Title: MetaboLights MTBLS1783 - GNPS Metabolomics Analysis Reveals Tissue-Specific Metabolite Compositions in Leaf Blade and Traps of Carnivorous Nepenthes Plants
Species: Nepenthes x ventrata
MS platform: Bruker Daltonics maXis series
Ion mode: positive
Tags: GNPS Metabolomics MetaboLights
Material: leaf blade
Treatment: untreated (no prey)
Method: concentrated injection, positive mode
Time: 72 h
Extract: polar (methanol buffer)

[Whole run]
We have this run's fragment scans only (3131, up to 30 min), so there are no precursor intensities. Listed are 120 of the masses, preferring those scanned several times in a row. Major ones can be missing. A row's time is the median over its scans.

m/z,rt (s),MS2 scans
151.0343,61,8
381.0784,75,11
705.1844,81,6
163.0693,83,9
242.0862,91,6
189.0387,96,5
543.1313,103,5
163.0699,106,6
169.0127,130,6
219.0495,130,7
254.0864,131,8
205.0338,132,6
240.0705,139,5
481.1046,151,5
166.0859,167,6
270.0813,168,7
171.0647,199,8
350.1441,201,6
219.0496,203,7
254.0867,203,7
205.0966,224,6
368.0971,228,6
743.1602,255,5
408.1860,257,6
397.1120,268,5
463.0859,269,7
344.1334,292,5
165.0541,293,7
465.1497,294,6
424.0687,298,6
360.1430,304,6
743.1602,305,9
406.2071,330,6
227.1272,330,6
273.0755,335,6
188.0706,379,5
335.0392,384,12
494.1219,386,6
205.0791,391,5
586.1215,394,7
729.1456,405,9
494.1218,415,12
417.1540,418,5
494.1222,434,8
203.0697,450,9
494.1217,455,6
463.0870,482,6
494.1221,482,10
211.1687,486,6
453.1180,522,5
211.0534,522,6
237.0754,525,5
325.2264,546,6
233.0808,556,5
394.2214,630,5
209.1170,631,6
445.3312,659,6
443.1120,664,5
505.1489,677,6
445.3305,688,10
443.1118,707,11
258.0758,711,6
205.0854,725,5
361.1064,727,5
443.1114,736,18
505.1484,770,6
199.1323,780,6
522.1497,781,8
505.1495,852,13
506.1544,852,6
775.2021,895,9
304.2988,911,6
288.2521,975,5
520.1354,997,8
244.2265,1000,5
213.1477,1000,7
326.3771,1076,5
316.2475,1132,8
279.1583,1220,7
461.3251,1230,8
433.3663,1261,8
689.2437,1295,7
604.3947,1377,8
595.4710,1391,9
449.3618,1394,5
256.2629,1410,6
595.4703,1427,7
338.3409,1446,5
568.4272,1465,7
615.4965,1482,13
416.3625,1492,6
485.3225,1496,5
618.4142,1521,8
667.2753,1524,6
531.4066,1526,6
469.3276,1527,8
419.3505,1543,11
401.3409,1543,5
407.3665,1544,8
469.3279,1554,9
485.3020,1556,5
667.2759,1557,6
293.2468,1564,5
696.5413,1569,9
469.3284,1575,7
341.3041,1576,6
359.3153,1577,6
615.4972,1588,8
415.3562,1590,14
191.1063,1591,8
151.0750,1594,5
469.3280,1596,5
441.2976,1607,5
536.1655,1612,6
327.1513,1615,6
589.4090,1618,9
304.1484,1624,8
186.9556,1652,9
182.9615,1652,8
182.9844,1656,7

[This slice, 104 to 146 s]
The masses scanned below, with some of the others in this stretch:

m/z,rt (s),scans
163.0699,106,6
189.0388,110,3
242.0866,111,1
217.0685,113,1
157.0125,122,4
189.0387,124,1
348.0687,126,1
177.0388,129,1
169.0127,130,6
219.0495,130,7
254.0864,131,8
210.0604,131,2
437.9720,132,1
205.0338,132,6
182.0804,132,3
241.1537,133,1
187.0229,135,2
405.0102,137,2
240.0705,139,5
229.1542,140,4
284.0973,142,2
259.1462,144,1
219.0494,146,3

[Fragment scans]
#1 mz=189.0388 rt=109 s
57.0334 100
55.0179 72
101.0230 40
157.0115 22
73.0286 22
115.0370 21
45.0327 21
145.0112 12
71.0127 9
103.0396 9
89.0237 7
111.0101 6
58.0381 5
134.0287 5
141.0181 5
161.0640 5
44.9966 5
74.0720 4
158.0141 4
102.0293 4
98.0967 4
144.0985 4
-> C7H9O6+; most likely C7H8O6 as [M+H]+. No structure assigned. Confidence 0.91.
Chance of each structure for C7H8O6 [M+H]+:
  5-(1-hydroxy-2-methoxyethyl)oxolane-2,3,4-trione, COCC(O)C1OC(=O)C(=O)C1=O (5%)
  COC1=C(O)C(=O)OC1C(=O)CO (in silico) (4%)
  COC(=O)C1OC(=O)C(O)=C1OC (in silico) (4%)
  not listed (87%)
Peaks:
  141.0181 C6H5O4+ (loss of CH4O2)
  101.0230 C4H5O3+ (loss of C3H4O3)
  89.0237 C3H5O3+ (loss of C4H4O3)
  73.0286 C3H5O2+ (loss of C4H4O4)
  71.0127 C3H3O2+ (loss of C4H6O4)
  57.0334 C3H5O+ (loss of C4H4O5)
  55.0179 C3H3O+ (loss of C4H6O5)
  45.0327 C2H5O+ (loss of C5H4O5)
  44.9966 CHO2+ (loss of C6H8O4)

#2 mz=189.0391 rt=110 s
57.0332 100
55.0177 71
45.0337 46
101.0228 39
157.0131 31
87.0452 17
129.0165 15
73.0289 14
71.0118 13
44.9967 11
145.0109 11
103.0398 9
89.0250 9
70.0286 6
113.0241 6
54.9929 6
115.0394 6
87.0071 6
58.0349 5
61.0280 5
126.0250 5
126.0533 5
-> C7H9O6+; most likely C7H8O6 as [M+H]+. No structure assigned. Confidence 0.91.
Chance of each structure for C7H8O6 [M+H]+:
  5-(1-hydroxy-2-methoxyethyl)oxolane-2,3,4-trione, COCC(O)C1OC(=O)C(=O)C1=O (5%)
  COC1=C(O)C(=O)OC1C(=O)CO (in silico) (4%)
  COC(=O)C1OC(=O)C(O)=C1OC (in silico) (4%)
  not listed (87%)
Peaks:
  157.0131 C6H5O5+ (loss of CH4O)
  115.0394 C5H7O3+ (loss of C2H2O3)
  101.0228 C4H5O3+ (loss of C3H4O3)
  87.0071 C3H3O3+ (loss of C4H6O3)
  73.0289 C3H5O2+ (loss of C4H4O4)
  71.0118 C3H3O2+ (loss of C4H6O4)
  61.0280 C2H5O2+ (loss of C5H4O4)
  57.0332 C3H5O+ (loss of C4H4O5)
  55.0177 C3H3O+ (loss of C4H6O5)
  45.0337 C2H5O+ (loss of C5H4O5)
  44.9967 CHO2+ (loss of C6H8O4)

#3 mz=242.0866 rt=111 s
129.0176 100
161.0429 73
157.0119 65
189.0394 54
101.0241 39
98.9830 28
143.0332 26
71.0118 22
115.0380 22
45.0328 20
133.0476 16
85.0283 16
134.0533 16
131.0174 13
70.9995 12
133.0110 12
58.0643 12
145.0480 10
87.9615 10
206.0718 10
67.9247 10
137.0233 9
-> C7H16NO8+; most likely C7H12O8 as [M+NH4]+. No structure assigned. Confidence 0.94.
Peaks:
  189.0394 C7H9O6+ (loss of 2 H2O + NH3)
  161.0429 C6H9O5+
  157.0119 C6H5O5+
  143.0332 C6H7O4+
  129.0176 C5H5O4+
  115.0380 C5H7O3+
  85.0283 C4H5O2+
  71.0118 C3H3O2+
  45.0328 C2H5O+ (loss of C5H11NO7)

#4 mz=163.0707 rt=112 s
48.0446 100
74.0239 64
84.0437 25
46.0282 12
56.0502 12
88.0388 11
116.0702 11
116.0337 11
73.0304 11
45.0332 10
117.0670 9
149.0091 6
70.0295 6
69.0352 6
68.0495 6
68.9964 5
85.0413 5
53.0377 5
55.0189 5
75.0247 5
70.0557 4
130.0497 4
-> Best ion formula, uncertain: C5H11N2O4+. Confidence 0.78. Likely class: Carboxylic acids and derivatives.
Chance of each structure for C5H10N2O4 [M+H]+:
  CN(O)C(=O)CC(N)C(=O)O (in silico) (9%)
  2-amino-4-(methoxyamino)-4-oxobutanoic acid, CONC(=O)CC(N)C(=O)O (8%)
  not listed (83%)
Peaks:
  116.0337 C4H6NO3+ (loss of CH5NO)
  88.0388 C3H6NO2+ (loss of C2H5NO2)
  84.0437 C4H6NO+ (loss of CH5NO3)
  74.0239 C2H4NO2+ (loss of C3H7NO2)
  68.9964 C3HO2+
  68.0495 C4H6N+ (loss of CH5NO4)
  56.0502 C3H6N+ (loss of C2H5NO4)
  53.0377 C4H5+ (loss of CH6N2O4)
  48.0446 CH6NO+ (loss of C4H5NO3)
  46.0282 CH4NO+ (loss of C4H7NO3)
  45.0332 C2H5O+ (loss of C3H6N2O3)

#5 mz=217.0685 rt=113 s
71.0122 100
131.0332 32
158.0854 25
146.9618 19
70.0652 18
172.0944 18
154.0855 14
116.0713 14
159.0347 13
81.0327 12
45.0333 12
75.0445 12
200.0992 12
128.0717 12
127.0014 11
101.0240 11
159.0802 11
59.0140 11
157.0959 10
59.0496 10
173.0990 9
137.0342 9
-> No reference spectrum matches. Formula: undetermined. Small ions: 127.0014 C5H3O4+, 75.0445 C3H7O2+, 71.0122 C3H3O2+, 70.0652 C4H8N+, 59.0496 C3H7O+, 45.0333 C2H5O+. Possible markers: 70.0652 (proline immonium).

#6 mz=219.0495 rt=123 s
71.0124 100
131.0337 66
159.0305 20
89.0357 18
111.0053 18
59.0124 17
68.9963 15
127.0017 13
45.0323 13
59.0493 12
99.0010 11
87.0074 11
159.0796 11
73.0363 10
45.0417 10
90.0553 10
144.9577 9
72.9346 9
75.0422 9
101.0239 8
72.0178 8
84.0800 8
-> Ion formula C8H11O7+; adduct and structure open. Confidence 0.92.
Chance of each structure for C8H10O7 [M+H]+:
  O=CCOCC(O)C1OC(=O)C(O)=C1O (8%)
  dimethyl (2S,3S)-3-hydroxy-5-oxooxolane-2,3-dicarboxylate, COC(=O)C1OC(=O)CC1(O)C(=O)OC (in silico) (3%)
  not listed (89%)
Peaks:
  131.0337 C5H7O4+ (loss of C3H4O3)
  127.0017 C5H3O4+ (loss of C3H8O3)
  101.0239 C4H5O3+ (loss of C4H6O4)
  87.0074 C3H3O3+ (loss of C5H8O4)
  71.0124 C3H3O2+ (loss of C5H8O5)
  68.9963 C3HO2+ (loss of C5H10O5)
  59.0493 C3H7O+ (loss of C5H4O6)
  59.0124 C2H3O2+ (loss of C6H8O5)

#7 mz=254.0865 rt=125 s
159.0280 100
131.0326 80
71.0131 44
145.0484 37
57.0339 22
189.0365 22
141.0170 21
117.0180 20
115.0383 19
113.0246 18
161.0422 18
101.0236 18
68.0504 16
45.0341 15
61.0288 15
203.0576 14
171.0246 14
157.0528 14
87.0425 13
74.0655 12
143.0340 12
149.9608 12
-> C8H16NO8+; most likely C8H12O8 as [M+NH4]+. No structure assigned. Confidence 0.93.
Chance of each structure for C8H12O8 [M+NH4]+:
  COC(=O)C(O)C(O)(CC(=O)O)C(=O)OC (11%)
  COC(=O)C1OC(O)C(O)OC1C(=O)OC (in silico) (4%)
  not listed (85%)
Peaks:
  159.0280 C6H7O5+
  145.0484 C6H9O4+ (loss of C2H7NO4)
  143.0340 C6H7O4+
  141.0170 C6H5O4+
  131.0326 C5H7O4+ (loss of C3H9NO4)
  117.0180 C4H5O4+ (loss of C4H11NO4)
  115.0383 C5H7O3+ (loss of C3H9NO5)
  101.0236 C4H5O3+ (loss of C4H11NO5)
  71.0131 C3H3O2+ (loss of C5H13NO6)
  61.0288 C2H5O2+ (loss of C6H11NO6)
  57.0339 C3H5O+ (loss of C5H11NO7)
  45.0341 C2H5O+

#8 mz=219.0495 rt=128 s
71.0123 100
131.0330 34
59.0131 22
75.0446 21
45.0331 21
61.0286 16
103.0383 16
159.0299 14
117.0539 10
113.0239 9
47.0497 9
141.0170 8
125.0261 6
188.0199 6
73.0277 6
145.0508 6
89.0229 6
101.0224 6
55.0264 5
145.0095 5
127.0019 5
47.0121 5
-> Elutes with scan 7, and together they fit one molecule, C8H12O8, as [M+NH4]+ there and [M+H-H2O]+ here. That would make the ion C8H11O7+.
Chance of each structure for C8H10O7 [M+H]+:
  dimethyl (2S,3S)-3-hydroxy-5-oxooxolane-2,3-dicarboxylate, COC(=O)C1OC(=O)CC1(O)C(=O)OC (in silico) (7%)
  COC(=O)C(O)C1OC(=O)C(OC)=C1O (in silico) (3%)
  not listed (90%)
Peaks:
  141.0170 C6H5O4+ (loss of C2H6O3)
  131.0330 C5H7O4+ (loss of C3H4O3)
  127.0019 C5H3O4+ (loss of C3H8O3)
  117.0539 C5H9O3+ (loss of C3H2O4)
  113.0239 C5H5O3+ (loss of C3H6O4)
  103.0383 C4H7O3+ (loss of C4H4O4)
  101.0224 C4H5O3+ (loss of C4H6O4)
  89.0229 C3H5O3+ (loss of C5H6O4)
  75.0446 C3H7O2+ (loss of C5H4O5)
  73.0277 C3H5O2+ (loss of C5H6O5)
  71.0123 C3H3O2+ (loss of C5H8O5)
  61.0286 C2H5O2+ (loss of C6H6O5)
  59.0131 C2H3O2+ (loss of C6H8O5)
  47.0497 C2H7O+ (loss of C6H4O6)
  47.0121 CH3O2+ (loss of C7H8O5)
  45.0331 C2H5O+ (loss of C6H6O6)

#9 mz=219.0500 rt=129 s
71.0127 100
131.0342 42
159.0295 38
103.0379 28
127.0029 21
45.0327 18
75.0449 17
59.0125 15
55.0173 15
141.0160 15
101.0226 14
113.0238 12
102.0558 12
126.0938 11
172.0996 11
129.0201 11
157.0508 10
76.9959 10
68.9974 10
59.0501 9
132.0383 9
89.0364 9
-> Elutes with scan 7, and together they fit one molecule, C8H12O8, as [M+NH4]+ there and [M+H-H2O]+ here. That would make the ion C8H11O7+.
Chance of each structure for C8H10O7 [M+H]+:
  dimethyl (2S,3S)-3-hydroxy-5-oxooxolane-2,3-dicarboxylate, COC(=O)C1OC(=O)CC1(O)C(=O)OC (in silico) (7%)
  COC(=O)C(O)C1OC(=O)C(OC)=C1O (in silico) (3%)
  not listed (90%)
Peaks:
  131.0342 C5H7O4+ (loss of C3H4O3)
  127.0029 C5H3O4+ (loss of C3H8O3)
  113.0238 C5H5O3+ (loss of C3H6O4)
  103.0379 C4H7O3+ (loss of C4H4O4)
  101.0226 C4H5O3+ (loss of C4H6O4)
  71.0127 C3H3O2+ (loss of C5H8O5)
  68.9974 C3HO2+ (loss of C5H10O5)
  59.0125 C2H3O2+ (loss of C6H8O5)
  55.0173 C3H3O+ (loss of C5H8O6)
  45.0327 C2H5O+ (loss of C6H6O6)

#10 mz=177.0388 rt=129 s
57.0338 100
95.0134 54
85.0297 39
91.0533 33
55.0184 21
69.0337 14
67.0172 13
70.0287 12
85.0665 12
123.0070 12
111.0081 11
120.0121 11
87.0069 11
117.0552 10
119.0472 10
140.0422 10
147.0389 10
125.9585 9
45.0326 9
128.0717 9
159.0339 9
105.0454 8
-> [M+H]+ of C6H8O6; a weak lead is Ascorbic acid, O=C1OC(C(O)CO)C(O)=C1O or something close to it. Confidence 0.55.
Chance of each structure for C6H8O6 [M+H]+:
  Ascorbic acid, O=C1OC(C(O)CO)C(O)=C1O (17%)
  Glucuronolactone, O=CC(O)C1OC(=O)C(O)C1O (6%)
  O=C1OC(CO)C(O)C(O)C1=O (6%)
  not listed (71%)
Peaks:
  111.0081 C5H3O3+
  95.0134 C5H3O2+
  87.0069 C3H3O3+ (loss of C3H6O3)
  69.0337 C4H5O+ (loss of C2H4O5)
  67.0172 C4H3O+ (loss of C2H6O5)
  57.0338 C3H5O+ (loss of C3H4O5)
  55.0184 C3H3O+ (loss of C3H6O5)
  45.0326 C2H5O+ (loss of C4H4O5)

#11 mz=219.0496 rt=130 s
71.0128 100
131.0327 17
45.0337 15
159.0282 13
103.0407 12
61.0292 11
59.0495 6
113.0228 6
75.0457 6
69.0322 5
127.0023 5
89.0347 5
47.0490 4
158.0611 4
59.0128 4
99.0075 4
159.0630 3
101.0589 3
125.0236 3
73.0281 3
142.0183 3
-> Comes out with scan 7, and together they fit one molecule, C8H12O8, as [M+NH4]+ there and [M+H-H2O]+ here. So this ion is probably C8H11O7+.
Chance of each structure for C8H10O7 [M+H]+:
  dimethyl (2S,3S)-3-hydroxy-5-oxooxolane-2,3-dicarboxylate, COC(=O)C1OC(=O)CC1(O)C(=O)OC (in silico) (7%)
  COC(=O)C(O)C1OC(=O)C(OC)=C1O (in silico) (3%)
  not listed (90%)
Peaks:
  159.0282 C6H7O5+ (loss of C2H4O2)
  131.0327 C5H7O4+ (loss of C3H4O3)
  127.0023 C5H3O4+ (loss of C3H8O3)
  113.0228 C5H5O3+ (loss of C3H6O4)
  71.0128 C3H3O2+ (loss of C5H8O5)
  61.0292 C2H5O2+ (loss of C6H6O5)
  59.0495 C3H7O+ (loss of C5H4O6)
  47.0490 C2H7O+ (loss of C6H4O6)
  45.0337 C2H5O+ (loss of C6H6O6)

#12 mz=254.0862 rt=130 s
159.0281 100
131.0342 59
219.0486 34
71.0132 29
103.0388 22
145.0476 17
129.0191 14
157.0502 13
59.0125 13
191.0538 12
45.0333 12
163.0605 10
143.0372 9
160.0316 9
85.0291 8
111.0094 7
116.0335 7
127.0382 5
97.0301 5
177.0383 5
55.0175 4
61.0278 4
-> C8H16NO8+; most likely C8H12O8 as [M+NH4]+. No structure assigned. Confidence 0.97.
Chance of each structure for C8H12O8 [M+NH4]+:
  COC(=O)C(O)C(O)(CC(=O)O)C(=O)OC (11%)
  COC(=O)C1OC(O)C(O)OC1C(=O)OC (in silico) (4%)
  not listed (85%)
Peaks:
  219.0486 C8H11O7+ (loss of H2O + NH3)
  191.0538 C7H11O6+ (loss of CH5NO2)
  177.0383 C6H9O6+ (loss of C2H7NO2)
  163.0605 C6H11O5+ (loss of C2H5NO3)
  159.0281 C6H7O5+
  131.0342 C5H7O4+ (loss of C3H9NO4)
  127.0382 C6H7O3+
  103.0388 C4H7O3+ (loss of C4H9NO5)
  85.0291 C4H5O2+ (loss of C4H11NO6)
  71.0132 C3H3O2+ (loss of C5H13NO6)
  61.0278 C2H5O2+ (loss of C6H11NO6)
  59.0125 C2H3O2+ (loss of C6H13NO6)
  55.0175 C3H3O+ (loss of C5H13NO7)
  45.0333 C2H5O+

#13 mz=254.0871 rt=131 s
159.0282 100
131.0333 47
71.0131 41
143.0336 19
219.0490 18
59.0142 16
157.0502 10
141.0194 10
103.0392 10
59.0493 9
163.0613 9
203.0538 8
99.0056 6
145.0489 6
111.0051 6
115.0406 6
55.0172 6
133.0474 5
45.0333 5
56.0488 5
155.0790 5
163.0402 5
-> C8H16NO8+; most likely C8H12O8 as [M+NH4]+. No structure assigned. Confidence 0.95.
Chance of each structure for C8H12O8 [M+NH4]+:
  COC(=O)C(O)C(O)(CC(=O)O)C(=O)OC (11%)
  COC(=O)C1OC(O)C(O)OC1C(=O)OC (in silico) (4%)
  not listed (85%)
Peaks:
  219.0490 C8H11O7+ (loss of H2O + NH3)
  159.0282 C6H7O5+
  145.0489 C6H9O4+ (loss of C2H7NO4)
  143.0336 C6H7O4+
  131.0333 C5H7O4+ (loss of C3H9NO4)
  103.0392 C4H7O3+ (loss of C4H9NO5)
  71.0131 C3H3O2+ (loss of C5H13NO6)
  59.0493 C3H7O+ (loss of C5H9NO7)
  55.0172 C3H3O+ (loss of C5H13NO7)
  45.0333 C2H5O+

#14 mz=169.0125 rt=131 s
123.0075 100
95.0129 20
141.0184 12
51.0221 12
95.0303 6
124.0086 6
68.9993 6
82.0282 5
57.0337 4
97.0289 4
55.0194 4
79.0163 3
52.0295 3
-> C7H5O5+; most likely C7H4O5 as [M+H]+. No structure assigned. Confidence 0.91.
Chance of each structure for C7H4O5 [M+H]+:
  3-(2,5-dioxofuran-3-yl)prop-2-enoic acid, O=C(O)C=CC1=CC(=O)OC1=O (19%)
  6-formyl-4-oxopyran-2-carboxylic acid, O=Cc1cc(=O)cc(C(=O)O)o1 (6%)
  O=Cc1cc(C(=O)O)oc(=O)c1 (in silico) (5%)
  O=Cc1ccc(C(=O)O)oc1=O (in silico) (3%)
  not listed (67%)
Peaks:
  141.0184 C6H5O4+ (loss of CO)
  97.0289 C5H5O2+ (loss of C2O3)
  95.0129 C5H3O2+ (loss of C2H2O3)
  51.0221 C4H3+ (loss of C3H2O5)

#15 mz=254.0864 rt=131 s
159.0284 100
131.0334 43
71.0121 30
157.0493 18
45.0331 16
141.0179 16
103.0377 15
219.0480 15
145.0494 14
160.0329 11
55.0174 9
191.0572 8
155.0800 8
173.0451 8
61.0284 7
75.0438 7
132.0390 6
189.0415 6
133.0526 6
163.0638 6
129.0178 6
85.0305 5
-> C8H16NO8+; most likely C8H12O8 as [M+NH4]+. No structure assigned. Confidence 0.97.
Chance of each structure for C8H12O8 [M+NH4]+:
  COC(=O)C(O)C(O)(CC(=O)O)C(=O)OC (11%)
  COC(=O)C1OC(O)C(O)OC1C(=O)OC (in silico) (4%)
  not listed (85%)
Peaks:
  219.0480 C8H11O7+ (loss of H2O + NH3)
  159.0284 C6H7O5+
  157.0493 C7H9O4+
  145.0494 C6H9O4+ (loss of C2H7NO4)
  141.0179 C6H5O4+
  131.0334 C5H7O4+ (loss of C3H9NO4)
  129.0178 C5H5O4+
  103.0377 C4H7O3+ (loss of C4H9NO5)
  75.0438 C3H7O2+ (loss of C5H9NO6)
  71.0121 C3H3O2+ (loss of C5H13NO6)
  61.0284 C2H5O2+ (loss of C6H11NO6)
  55.0174 C3H3O+ (loss of C5H13NO7)
  45.0331 C2H5O+

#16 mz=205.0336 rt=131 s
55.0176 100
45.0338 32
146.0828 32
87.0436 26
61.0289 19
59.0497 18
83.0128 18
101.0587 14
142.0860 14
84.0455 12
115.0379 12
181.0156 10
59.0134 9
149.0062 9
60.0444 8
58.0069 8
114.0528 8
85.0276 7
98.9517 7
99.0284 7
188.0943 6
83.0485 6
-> Ion formula C7H9O7+; adduct and structure open. Confidence 0.92.
Peaks:
  115.0379 C5H7O3+ (loss of C2H2O4)
  87.0436 C4H7O2+ (loss of C3H2O5)
  85.0276 C4H5O2+ (loss of C3H4O5)
  83.0485 C5H7O+ (loss of C2H2O6)
  83.0128 C4H3O2+ (loss of C3H6O5)
  61.0289 C2H5O2+ (loss of C5H4O5)
  59.0497 C3H7O+ (loss of C4H2O6)
  59.0134 C2H3O2+ (loss of C5H6O5)
  55.0176 C3H3O+ (loss of C4H6O6)
  45.0338 C2H5O+ (loss of C5H4O6)

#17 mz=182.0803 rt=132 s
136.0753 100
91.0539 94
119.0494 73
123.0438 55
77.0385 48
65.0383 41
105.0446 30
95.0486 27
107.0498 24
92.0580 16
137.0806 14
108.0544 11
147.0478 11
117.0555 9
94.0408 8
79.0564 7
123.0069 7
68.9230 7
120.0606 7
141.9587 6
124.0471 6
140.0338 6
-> Formula C9H11NO3, ion [M+H]+. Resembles Tyrosine (NC(Cc1ccc(O)cc1)C(=O)O) but not peak for peak; possibly an isomer. Belongs to Organic acids and derivatives / Carboxylic acids and derivatives.
Peaks:
  136.0753 C8H10NO+ (loss of CH2O2)
  123.0438 C7H7O2+ (loss of C2H5NO)
  119.0494 C8H7O+ (loss of CH5NO2)
  95.0486 C6H7O+ (loss of C3H5NO2)
  91.0539 C7H7+ (loss of C2H5NO3)
  77.0385 C6H5+ (loss of C3H7NO3)
  65.0383 C5H5+ (loss of C4H7NO3)

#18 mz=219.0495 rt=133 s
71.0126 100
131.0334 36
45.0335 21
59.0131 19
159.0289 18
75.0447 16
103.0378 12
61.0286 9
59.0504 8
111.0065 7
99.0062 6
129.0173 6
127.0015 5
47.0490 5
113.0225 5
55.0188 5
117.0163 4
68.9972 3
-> Appears at about the same time as scan 7, and together they fit one molecule, C8H12O8, as [M+NH4]+ there and [M+H-H2O]+ here. The ion is then C8H11O7+.
Chance of each structure for C8H10O7 [M+H]+:
  dimethyl (2S,3S)-3-hydroxy-5-oxooxolane-2,3-dicarboxylate, COC(=O)C1OC(=O)CC1(O)C(=O)OC (in silico) (7%)
  COC(=O)C(O)C1OC(=O)C(OC)=C1O (in silico) (3%)
  not listed (90%)
Peaks:
  159.0289 C6H7O5+ (loss of C2H4O2)
  131.0334 C5H7O4+ (loss of C3H4O3)
  129.0173 C5H5O4+ (loss of C3H6O3)
  127.0015 C5H3O4+ (loss of C3H8O3)
  113.0225 C5H5O3+ (loss of C3H6O4)
  111.0065 C5H3O3+ (loss of C3H8O4)
  103.0378 C4H7O3+ (loss of C4H4O4)
  75.0447 C3H7O2+ (loss of C5H4O5)
  71.0126 C3H3O2+ (loss of C5H8O5)
  61.0286 C2H5O2+ (loss of C6H6O5)
  59.0131 C2H3O2+ (loss of C6H8O5)
  47.0490 C2H7O+ (loss of C6H4O6)
  45.0335 C2H5O+ (loss of C6H6O6)

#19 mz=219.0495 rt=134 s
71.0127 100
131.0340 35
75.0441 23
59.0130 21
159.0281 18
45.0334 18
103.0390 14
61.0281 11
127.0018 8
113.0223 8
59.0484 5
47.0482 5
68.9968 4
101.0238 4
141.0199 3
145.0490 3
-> Comes out with scan 7, and together they fit one molecule, C8H12O8, as [M+NH4]+ there and [M+H-H2O]+ here. So this ion is probably C8H11O7+.
Peaks:
  159.0281 C6H7O5+ (loss of C2H4O2)
  131.0340 C5H7O4+ (loss of C3H4O3)
  127.0018 C5H3O4+ (loss of C3H8O3)
  113.0223 C5H5O3+ (loss of C3H6O4)
  103.0390 C4H7O3+ (loss of C4H4O4)
  75.0441 C3H7O2+ (loss of C5H4O5)
  71.0127 C3H3O2+ (loss of C5H8O5)
  68.9968 C3HO2+ (loss of C5H10O5)
  61.0281 C2H5O2+ (loss of C6H6O5)
  59.0484 C3H7O+ (loss of C5H4O6)
  59.0130 C2H3O2+ (loss of C6H8O5)
  47.0482 C2H7O+ (loss of C6H4O6)
  45.0334 C2H5O+ (loss of C6H6O6)

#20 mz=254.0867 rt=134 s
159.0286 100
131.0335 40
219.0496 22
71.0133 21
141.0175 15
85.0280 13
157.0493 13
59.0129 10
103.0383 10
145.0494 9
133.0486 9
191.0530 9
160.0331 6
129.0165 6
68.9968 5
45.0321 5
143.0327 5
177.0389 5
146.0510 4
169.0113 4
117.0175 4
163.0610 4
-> C8H16NO8+; most likely C8H12O8 as [M+NH4]+. No structure assigned. Confidence 0.97.
Chance of each structure for C8H12O8 [M+NH4]+:
  COC(=O)C(O)C(O)(CC(=O)O)C(=O)OC (11%)
  COC(=O)C1OC(O)C(O)OC1C(=O)OC (in silico) (4%)
  not listed (85%)
Peaks:
  219.0496 C8H11O7+ (loss of H2O + NH3)
  177.0389 C6H9O6+ (loss of C2H7NO2)
  159.0286 C6H7O5+
  157.0493 C7H9O4+
  145.0494 C6H9O4+ (loss of C2H7NO4)
  143.0327 C6H7O4+
  141.0175 C6H5O4+
  133.0486 C5H9O4+ (loss of C3H7NO4)
  131.0335 C5H7O4+ (loss of C3H9NO4)
  103.0383 C4H7O3+ (loss of C4H9NO5)
  85.0280 C4H5O2+ (loss of C4H11NO6)
  71.0133 C3H3O2+ (loss of C5H13NO6)
  68.9968 C3HO2+
  59.0129 C2H3O2+ (loss of C6H13NO6)

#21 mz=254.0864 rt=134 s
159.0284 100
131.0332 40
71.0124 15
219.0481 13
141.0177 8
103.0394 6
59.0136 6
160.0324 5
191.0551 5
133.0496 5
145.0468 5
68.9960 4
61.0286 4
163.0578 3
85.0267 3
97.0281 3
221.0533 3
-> C8H16NO8+; most likely C8H12O8 as [M+NH4]+. No structure assigned. Confidence 0.98.
Chance of each structure for C8H12O8 [M+NH4]+:
  COC(=O)C(O)C(O)(CC(=O)O)C(=O)OC (11%)
  COC(=O)C1OC(O)C(O)OC1C(=O)OC (in silico) (4%)
  not listed (85%)
Peaks:
  219.0481 C8H11O7+ (loss of H2O + NH3)
  191.0551 C7H11O6+ (loss of CH5NO2)
  159.0284 C6H7O5+
  141.0177 C6H5O4+
  133.0496 C5H9O4+ (loss of C3H7NO4)
  131.0332 C5H7O4+ (loss of C3H9NO4)
  103.0394 C4H7O3+ (loss of C4H9NO5)
  71.0124 C3H3O2+ (loss of C5H13NO6)

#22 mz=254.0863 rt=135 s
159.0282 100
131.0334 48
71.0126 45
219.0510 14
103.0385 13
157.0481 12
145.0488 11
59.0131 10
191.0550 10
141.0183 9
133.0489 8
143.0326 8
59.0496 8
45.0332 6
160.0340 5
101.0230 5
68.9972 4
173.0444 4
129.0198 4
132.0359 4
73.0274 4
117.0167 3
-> C8H16NO8+; most likely C8H12O8 as [M+NH4]+. No structure assigned. Confidence 0.98.
Chance of each structure for C8H12O8 [M+NH4]+:
  COC(=O)C(O)C(O)(CC(=O)O)C(=O)OC (11%)
  COC(=O)C1OC(O)C(O)OC1C(=O)OC (in silico) (4%)
  not listed (85%)
Peaks:
  191.0550 C7H11O6+ (loss of CH5NO2)
  173.0444 C7H9O5+
  159.0282 C6H7O5+
  157.0481 C7H9O4+
  145.0488 C6H9O4+ (loss of C2H7NO4)
  143.0326 C6H7O4+
  141.0183 C6H5O4+
  133.0489 C5H9O4+ (loss of C3H7NO4)
  131.0334 C5H7O4+ (loss of C3H9NO4)
  103.0385 C4H7O3+ (loss of C4H9NO5)
  101.0230 C4H5O3+ (loss of C4H11NO5)
  71.0126 C3H3O2+ (loss of C5H13NO6)
  68.9972 C3HO2+
  59.0496 C3H7O+ (loss of C5H9NO7)
  59.0131 C2H3O2+ (loss of C6H13NO6)
  45.0332 C2H5O+

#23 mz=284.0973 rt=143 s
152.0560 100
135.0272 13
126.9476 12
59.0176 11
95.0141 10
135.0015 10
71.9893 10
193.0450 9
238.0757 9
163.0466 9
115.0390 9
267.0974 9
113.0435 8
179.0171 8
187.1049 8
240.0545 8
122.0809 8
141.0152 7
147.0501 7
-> C10H14N5O5+; most likely C10H13N5O5 as [M+H]+. No structure assigned. Confidence 0.72.
Chance of each structure for C10H13N5O5 [M+H]+:
  Crotonoside, Nc1nc(O)nc2c1ncn2C1OC(CO)C(O)C1O (14%)
  not listed (86%)
Peaks:
  152.0560 C5H6N5O+ (loss of C5H8O4)
  115.0390 C5H7O3+ (loss of C5H7N5O2)

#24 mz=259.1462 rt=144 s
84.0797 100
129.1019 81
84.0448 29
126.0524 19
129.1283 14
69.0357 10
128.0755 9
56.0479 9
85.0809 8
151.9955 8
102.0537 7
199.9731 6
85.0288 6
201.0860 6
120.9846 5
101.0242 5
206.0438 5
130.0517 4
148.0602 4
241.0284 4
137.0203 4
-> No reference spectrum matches. Tentative formulas, best first: C12H23N2O2S+ 0.36. Small ions: 129.1019 C6H13N2O+, 102.0537 C4H8NO2+, 85.0288 C4H5O2+, 84.0797 C5H10N+, 84.0448 C4H6NO+. Possible markers: 84.0797 (lysine or pipecolate immonium), 84.0448 (glutamate or glutamine fragment).

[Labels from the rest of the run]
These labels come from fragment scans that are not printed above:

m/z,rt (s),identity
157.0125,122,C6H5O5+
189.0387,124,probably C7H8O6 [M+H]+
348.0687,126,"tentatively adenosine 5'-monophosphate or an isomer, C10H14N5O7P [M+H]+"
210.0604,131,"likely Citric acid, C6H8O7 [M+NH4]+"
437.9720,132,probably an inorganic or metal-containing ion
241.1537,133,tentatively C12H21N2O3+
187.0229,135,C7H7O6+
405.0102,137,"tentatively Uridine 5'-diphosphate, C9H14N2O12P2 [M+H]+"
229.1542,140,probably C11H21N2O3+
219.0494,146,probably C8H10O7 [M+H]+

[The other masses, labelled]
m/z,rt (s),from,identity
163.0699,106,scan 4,tentatively C5H11N2O4+
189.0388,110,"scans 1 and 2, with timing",probably [M+H-2H2O]+ of the molecule that gives 242.0866 (C7H12O8)
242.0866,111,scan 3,probably C7H12O8 [M+NH4]+
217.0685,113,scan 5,not assigned
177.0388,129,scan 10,"tentatively Ascorbic acid or an isomer, C6H8O6 [M+H]+"
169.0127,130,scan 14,probably C7H4O5 [M+H]+
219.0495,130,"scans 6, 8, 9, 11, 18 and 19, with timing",probably [M+H-H2O]+ of the molecule that gives 254.0864 (C8H12O8)
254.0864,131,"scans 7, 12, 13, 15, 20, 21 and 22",probably C8H12O8 [M+NH4]+
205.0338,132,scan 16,C7H9O7+
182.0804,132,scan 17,"tentatively Tyrosine or an isomer, C9H11NO3 [M+H]+"
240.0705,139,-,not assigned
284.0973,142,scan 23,probably C10H13N5O5 [M+H]+
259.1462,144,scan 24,not assigned

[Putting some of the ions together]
- At 111 s, 2 masses probably come from one molecule, C7H12O8: 242.0866 [M+NH4]+ and 189.0388 [M+H-2H2O]+.
- At 131 s, 2 masses probably come from one molecule, C8H12O8: 254.0864 [M+NH4]+ and 219.0495 [M+H-H2O]+.